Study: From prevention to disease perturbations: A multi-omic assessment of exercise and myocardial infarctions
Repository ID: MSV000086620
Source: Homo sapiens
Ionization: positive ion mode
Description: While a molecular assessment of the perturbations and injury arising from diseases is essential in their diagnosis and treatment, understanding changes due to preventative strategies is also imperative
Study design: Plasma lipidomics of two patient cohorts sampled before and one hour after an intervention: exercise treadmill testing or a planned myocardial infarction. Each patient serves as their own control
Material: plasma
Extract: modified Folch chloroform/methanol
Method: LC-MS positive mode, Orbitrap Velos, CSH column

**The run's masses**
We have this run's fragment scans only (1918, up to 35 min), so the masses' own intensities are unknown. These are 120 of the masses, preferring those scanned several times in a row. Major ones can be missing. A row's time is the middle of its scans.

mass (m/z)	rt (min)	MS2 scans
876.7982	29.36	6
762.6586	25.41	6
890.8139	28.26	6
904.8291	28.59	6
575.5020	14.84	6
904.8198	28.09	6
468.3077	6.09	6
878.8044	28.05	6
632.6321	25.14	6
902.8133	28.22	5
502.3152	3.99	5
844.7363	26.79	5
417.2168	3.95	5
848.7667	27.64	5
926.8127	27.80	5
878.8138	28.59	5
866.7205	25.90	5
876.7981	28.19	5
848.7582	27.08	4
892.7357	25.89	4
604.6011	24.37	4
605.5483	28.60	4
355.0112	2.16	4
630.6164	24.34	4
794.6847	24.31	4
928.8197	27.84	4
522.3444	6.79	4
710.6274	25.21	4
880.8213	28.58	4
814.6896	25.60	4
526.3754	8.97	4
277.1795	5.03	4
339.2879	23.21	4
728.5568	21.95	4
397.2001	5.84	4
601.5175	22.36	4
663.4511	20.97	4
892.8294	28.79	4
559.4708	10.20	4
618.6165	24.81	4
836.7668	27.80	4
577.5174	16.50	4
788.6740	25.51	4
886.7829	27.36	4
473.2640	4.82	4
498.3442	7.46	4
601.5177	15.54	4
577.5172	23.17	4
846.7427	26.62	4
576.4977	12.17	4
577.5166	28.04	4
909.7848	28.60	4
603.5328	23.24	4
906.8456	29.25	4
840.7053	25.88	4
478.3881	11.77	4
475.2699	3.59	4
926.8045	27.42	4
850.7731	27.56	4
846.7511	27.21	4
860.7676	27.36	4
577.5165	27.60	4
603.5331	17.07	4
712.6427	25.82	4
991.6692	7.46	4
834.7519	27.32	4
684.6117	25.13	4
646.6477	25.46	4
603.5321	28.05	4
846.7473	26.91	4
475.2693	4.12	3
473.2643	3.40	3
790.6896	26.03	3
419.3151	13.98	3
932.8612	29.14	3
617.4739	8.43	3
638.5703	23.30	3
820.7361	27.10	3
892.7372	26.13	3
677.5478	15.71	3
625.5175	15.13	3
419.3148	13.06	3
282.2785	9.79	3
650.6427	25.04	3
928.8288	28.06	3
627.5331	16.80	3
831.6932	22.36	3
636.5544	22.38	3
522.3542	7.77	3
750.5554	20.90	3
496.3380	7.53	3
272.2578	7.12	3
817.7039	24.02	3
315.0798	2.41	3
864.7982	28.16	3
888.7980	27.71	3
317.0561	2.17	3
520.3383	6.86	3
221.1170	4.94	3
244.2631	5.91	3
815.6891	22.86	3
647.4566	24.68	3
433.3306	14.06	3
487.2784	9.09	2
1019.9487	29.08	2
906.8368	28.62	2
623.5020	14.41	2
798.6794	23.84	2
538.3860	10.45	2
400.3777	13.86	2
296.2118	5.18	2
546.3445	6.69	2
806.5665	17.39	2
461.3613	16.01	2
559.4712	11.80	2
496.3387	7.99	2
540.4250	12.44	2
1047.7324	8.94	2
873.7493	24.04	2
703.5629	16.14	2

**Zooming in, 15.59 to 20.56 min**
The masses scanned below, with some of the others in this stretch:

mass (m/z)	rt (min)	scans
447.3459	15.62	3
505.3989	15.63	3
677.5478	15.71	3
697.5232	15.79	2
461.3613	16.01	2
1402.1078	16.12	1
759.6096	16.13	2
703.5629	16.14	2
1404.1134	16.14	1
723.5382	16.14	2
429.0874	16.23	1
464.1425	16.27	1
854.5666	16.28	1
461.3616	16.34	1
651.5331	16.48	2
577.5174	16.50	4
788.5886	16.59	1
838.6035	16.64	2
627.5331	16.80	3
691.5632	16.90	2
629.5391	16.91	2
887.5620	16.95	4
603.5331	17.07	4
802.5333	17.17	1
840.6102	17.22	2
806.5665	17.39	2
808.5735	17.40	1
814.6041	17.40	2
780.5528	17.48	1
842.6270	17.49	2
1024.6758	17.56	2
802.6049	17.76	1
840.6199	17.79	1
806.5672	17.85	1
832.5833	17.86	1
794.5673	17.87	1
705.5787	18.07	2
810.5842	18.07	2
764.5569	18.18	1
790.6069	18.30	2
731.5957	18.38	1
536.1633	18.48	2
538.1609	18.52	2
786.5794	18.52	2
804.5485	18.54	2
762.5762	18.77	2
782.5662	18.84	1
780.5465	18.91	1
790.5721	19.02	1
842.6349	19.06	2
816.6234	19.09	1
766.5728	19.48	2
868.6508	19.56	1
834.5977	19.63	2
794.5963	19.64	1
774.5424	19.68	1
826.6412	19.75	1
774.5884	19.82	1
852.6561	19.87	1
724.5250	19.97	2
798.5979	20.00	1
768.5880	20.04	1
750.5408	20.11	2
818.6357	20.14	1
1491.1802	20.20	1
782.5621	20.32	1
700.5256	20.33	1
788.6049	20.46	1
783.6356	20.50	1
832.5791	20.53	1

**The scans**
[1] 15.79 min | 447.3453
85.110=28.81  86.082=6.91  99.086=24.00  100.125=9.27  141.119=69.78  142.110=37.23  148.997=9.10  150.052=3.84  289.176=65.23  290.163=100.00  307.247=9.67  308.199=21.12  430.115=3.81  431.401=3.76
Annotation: Ion formula probably C28H47O4+. This scan alone may not settle the call. Much of the strong signal is not assigned to this ion.

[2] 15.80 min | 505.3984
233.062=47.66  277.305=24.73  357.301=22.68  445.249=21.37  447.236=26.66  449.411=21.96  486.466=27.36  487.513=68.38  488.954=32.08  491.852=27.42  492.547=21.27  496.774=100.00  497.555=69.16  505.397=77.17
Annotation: Likely siloxane background ion. This scan alone may not settle the call. (p = 0.93)

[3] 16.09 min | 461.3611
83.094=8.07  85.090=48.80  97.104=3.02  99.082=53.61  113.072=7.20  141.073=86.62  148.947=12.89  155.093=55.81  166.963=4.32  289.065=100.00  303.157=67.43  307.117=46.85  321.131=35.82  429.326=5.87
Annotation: Composition C29H49O4+; not identified further. This scan alone may not settle the call. Much of the strong signal is not assigned to this ion.

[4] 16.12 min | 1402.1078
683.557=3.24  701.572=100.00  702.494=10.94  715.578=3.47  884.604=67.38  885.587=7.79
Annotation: Composition C78H155N4O12P2+; not identified further. Another ion of the same compound would help confirm this. Much of the strong signal is not assigned to this ion.

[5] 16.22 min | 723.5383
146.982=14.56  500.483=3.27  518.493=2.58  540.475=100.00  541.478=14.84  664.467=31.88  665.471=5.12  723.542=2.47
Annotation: Lipid SM 34:2;O2 (C39H77N2O6P, [M+Na]+); chains and positions are not fixed. (p = 0.96).
Fragment ions:
146.982: C2H5NaO4P+
540.475: C34H63NNaO2+
664.467: C36H68NNaO6P+ loss of C3H9N
723.542: precursor

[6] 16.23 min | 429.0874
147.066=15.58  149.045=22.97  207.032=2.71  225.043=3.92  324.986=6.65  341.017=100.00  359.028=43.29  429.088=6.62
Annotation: Likely siloxane background ion. (p = 0.95)

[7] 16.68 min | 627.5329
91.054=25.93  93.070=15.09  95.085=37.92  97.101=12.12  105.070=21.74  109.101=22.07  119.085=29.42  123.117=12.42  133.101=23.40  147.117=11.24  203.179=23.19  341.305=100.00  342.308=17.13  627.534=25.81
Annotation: Ion formula probably C41H71O4+.
Fragment ions:
91.054: C7H7+
93.070: C7H9+
95.085: C7H11+
97.101: C7H13+
105.070: C8H9+
109.101: C8H13+
119.085: C9H11+
123.117: C9H15+
133.101: C10H13+
147.117: C11H15+
203.179: C15H23+
341.305: C21H41O3+
627.534: precursor

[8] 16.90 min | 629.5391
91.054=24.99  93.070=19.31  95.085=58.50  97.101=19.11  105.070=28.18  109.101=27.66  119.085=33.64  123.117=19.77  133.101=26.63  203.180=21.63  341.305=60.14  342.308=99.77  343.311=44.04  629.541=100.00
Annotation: Ion formula probably C41H71O4+. (p = 0.84) Likely class: Glycerolipids. What was isolated is the M+2 isotope of that ion.

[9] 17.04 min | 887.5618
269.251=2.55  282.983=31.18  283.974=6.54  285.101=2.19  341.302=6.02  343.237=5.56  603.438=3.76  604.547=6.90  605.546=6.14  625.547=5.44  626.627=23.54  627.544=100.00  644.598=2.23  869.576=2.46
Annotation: Ion formula probably C47H84O13P+.

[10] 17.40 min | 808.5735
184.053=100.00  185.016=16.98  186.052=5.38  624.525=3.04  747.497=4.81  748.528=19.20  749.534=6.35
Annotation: Ion formula probably C46H81NO8P+. What was isolated is the M+2 isotope of that ion.

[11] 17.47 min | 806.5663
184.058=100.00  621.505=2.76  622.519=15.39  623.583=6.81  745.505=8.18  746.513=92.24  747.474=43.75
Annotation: Ion formula probably C46H81NO8P+. This scan alone may not settle the call.

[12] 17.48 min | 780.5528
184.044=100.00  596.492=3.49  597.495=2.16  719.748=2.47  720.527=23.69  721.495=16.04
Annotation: Ion formula probably C44H79NO8P+.

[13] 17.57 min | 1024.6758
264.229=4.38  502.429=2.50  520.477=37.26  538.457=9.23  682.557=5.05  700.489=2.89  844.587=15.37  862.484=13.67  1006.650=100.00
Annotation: Composition C52H98NO18+; not identified further. This scan alone may not settle the call.

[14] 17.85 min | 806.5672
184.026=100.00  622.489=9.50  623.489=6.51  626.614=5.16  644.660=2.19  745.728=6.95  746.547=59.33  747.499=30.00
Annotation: Ion formula probably C46H81NO8P+.

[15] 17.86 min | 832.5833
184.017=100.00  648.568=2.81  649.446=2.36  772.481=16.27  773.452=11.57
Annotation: Ion C48H83NO8P+, likely [M+H]+ of C48H82NO8P; structure open. This scan alone may not settle the call. (p = 0.84).
Fragment ions:
184.017: C7H7NO3P+

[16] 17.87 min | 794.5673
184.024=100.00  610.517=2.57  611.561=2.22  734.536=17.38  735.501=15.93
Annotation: Ion formula probably C45H81NO8P+.
Fragment ions:
184.024: C7H6NO5+

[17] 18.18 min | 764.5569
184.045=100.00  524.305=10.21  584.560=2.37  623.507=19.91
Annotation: Ion formula probably C44H79NO7P+.

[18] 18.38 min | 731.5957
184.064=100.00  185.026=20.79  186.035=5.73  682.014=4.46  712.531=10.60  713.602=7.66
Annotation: A weak lead: SM 36:2;O2, C41H81N2O6P, [M+H]+. What was isolated is the M+2 isotope of that ion. (p = 0.59)

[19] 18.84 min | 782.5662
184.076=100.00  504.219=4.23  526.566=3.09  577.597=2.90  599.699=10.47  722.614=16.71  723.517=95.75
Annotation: Lipid PC 36:4 (C44H80NO8P, [M+H]+); chains and positions are not fixed. (p = 0.98).
Fragment ions:
184.076: C12H10NO+
723.517: C41H74NO7P+•

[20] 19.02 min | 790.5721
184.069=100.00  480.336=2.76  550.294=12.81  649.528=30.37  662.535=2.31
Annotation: Ion formula probably C46H81NO7P+. Much of the strong signal is not assigned to this ion.

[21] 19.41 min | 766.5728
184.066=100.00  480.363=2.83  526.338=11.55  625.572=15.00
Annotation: Ion formula probably C44H81NO7P+. This scan alone may not settle the call.

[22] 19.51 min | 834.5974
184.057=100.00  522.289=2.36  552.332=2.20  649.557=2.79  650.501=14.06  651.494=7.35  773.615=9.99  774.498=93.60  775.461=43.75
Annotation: Ion formula probably C48H85NO8P+. Much of the strong signal is not assigned to this ion.

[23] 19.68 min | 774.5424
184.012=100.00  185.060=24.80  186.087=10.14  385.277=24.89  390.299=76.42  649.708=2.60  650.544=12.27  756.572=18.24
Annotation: Ion formula probably C45H77NO7P+. This scan alone may not settle the call. (p = 0.80).
Fragment ions:
185.060: C12H9O2+
385.277: C28H35N+•
390.299: C24H40NO3+

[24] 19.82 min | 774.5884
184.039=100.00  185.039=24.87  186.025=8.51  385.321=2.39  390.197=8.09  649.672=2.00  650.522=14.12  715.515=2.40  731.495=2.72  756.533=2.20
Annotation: Ion formula probably C46H80NO8+.
Fragment ions:
184.039: C11H6NO2+
186.025: C3H8NO8+

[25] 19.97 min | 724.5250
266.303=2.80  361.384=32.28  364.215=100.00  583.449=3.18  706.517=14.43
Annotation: Ion formula probably C41H75NO7P+. (p = 0.61).
Fragment ions:
364.215: C21H33O3P+•
706.517: C41H73NO6P+ loss of H2O

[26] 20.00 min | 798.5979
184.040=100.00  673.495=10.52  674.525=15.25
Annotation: Ion formula probably C45H85NO8P+.
Fragment ions:
184.040: C11H6NO2+

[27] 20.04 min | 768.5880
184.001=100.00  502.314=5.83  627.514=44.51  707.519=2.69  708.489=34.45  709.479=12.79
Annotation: Likely the lipid PC 36:2 (C44H84NO8P, [M+H-H2O]+). (p = 0.72).
Fragment ions:
184.001: C3H7NO6P+

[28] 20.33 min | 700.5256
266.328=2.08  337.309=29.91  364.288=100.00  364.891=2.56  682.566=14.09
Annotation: Ion formula probably C39H75NO7P+. This scan alone may not settle the call. (p = 0.89).
Fragment ions:
337.309: C22H41O2+

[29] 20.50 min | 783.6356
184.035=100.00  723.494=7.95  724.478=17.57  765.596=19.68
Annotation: Composition C45H88N2O6P+; not identified further. This scan alone may not settle the call.

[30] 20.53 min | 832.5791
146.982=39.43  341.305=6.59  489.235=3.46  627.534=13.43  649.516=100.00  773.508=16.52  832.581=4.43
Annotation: A weak lead: PC 38:4, C46H84NO8P, [M+Na]+. (p = 0.50).
Fragment ions:
146.982: C2H5NaO4P+
341.305: C21H41O3+
773.508: C43H75NaO8P+ loss of C3H9N
832.581: precursor

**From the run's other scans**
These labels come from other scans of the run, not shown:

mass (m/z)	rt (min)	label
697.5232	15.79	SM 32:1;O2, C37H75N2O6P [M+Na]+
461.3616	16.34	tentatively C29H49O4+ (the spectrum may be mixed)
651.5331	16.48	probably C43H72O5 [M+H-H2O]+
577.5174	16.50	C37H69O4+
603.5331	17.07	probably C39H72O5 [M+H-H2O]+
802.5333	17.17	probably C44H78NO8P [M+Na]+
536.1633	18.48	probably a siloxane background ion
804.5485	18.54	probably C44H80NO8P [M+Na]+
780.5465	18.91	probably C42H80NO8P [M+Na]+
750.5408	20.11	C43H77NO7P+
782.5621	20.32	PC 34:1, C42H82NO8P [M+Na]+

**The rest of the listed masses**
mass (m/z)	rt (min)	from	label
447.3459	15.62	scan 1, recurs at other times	tentatively C28H47O4+ (the spectrum may be mixed) (perhaps background, or a peak's tail)
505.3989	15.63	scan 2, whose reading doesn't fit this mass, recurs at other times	unknown (perhaps background, or a peak's tail)
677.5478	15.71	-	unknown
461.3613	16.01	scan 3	probably C29H49O4+ (the spectrum may be mixed)
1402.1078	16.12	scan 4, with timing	probably [2M+H]+ of the molecule that gives 723.5382 (SM 34:2;O2)
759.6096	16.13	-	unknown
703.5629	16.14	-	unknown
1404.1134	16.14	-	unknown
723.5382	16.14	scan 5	SM 34:2;O2, C39H77N2O6P [M+Na]+
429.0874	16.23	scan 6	probably a siloxane background ion
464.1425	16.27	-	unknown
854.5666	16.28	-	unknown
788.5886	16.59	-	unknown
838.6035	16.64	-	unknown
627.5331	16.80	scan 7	tentatively C41H71O4+
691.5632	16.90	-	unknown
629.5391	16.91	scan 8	perhaps an isotope peak of C41H71O4+
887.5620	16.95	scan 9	tentatively C47H84O13P+
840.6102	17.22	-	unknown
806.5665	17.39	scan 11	tentatively C46H81NO8P+
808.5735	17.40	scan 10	perhaps an isotope peak of C46H81NO8P+
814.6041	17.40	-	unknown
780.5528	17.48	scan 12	tentatively C44H79NO8P+
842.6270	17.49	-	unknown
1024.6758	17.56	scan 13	probably C52H98NO18+
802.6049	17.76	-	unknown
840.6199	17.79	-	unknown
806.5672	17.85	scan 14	tentatively C46H81NO8P+
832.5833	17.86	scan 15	probably C48H82NO8P [M+H]+
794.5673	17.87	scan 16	tentatively C45H81NO8P+
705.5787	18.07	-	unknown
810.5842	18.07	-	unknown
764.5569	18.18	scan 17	tentatively C44H79NO7P+
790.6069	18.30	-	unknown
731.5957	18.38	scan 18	perhaps an isotope peak of C41H82N2O6P+
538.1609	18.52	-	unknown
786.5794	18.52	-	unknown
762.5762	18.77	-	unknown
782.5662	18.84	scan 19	PC 36:4, C44H80NO8P [M+H]+
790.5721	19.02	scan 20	tentatively C46H81NO7P+ (the spectrum may be mixed)
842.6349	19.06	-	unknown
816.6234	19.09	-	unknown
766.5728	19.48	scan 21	tentatively C44H81NO7P+
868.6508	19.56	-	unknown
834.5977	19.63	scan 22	tentatively C48H85NO8P+ (the spectrum may be mixed)
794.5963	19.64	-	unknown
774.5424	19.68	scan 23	tentatively C45H77NO7P+
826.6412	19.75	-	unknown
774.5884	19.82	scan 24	tentatively C46H80NO8+
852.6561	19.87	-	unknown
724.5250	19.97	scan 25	tentatively C41H75NO7P+
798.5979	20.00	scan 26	tentatively C45H85NO8P+
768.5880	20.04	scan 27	likely PC 36:2, C44H84NO8P [M+H-H2O]+
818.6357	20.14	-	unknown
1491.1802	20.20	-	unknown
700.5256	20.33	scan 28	tentatively C39H75NO7P+
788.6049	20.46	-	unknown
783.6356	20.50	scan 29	probably C45H88N2O6P+
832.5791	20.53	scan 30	tentatively PC 38:4, C46H84NO8P [M+Na]+

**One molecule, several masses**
- At 16.14 min, 2 masses probably come from one molecule, SM 34:2;O2 (C39H77N2O6P): 723.5382 [M+Na]+ and 1402.1078 [2M+H]+.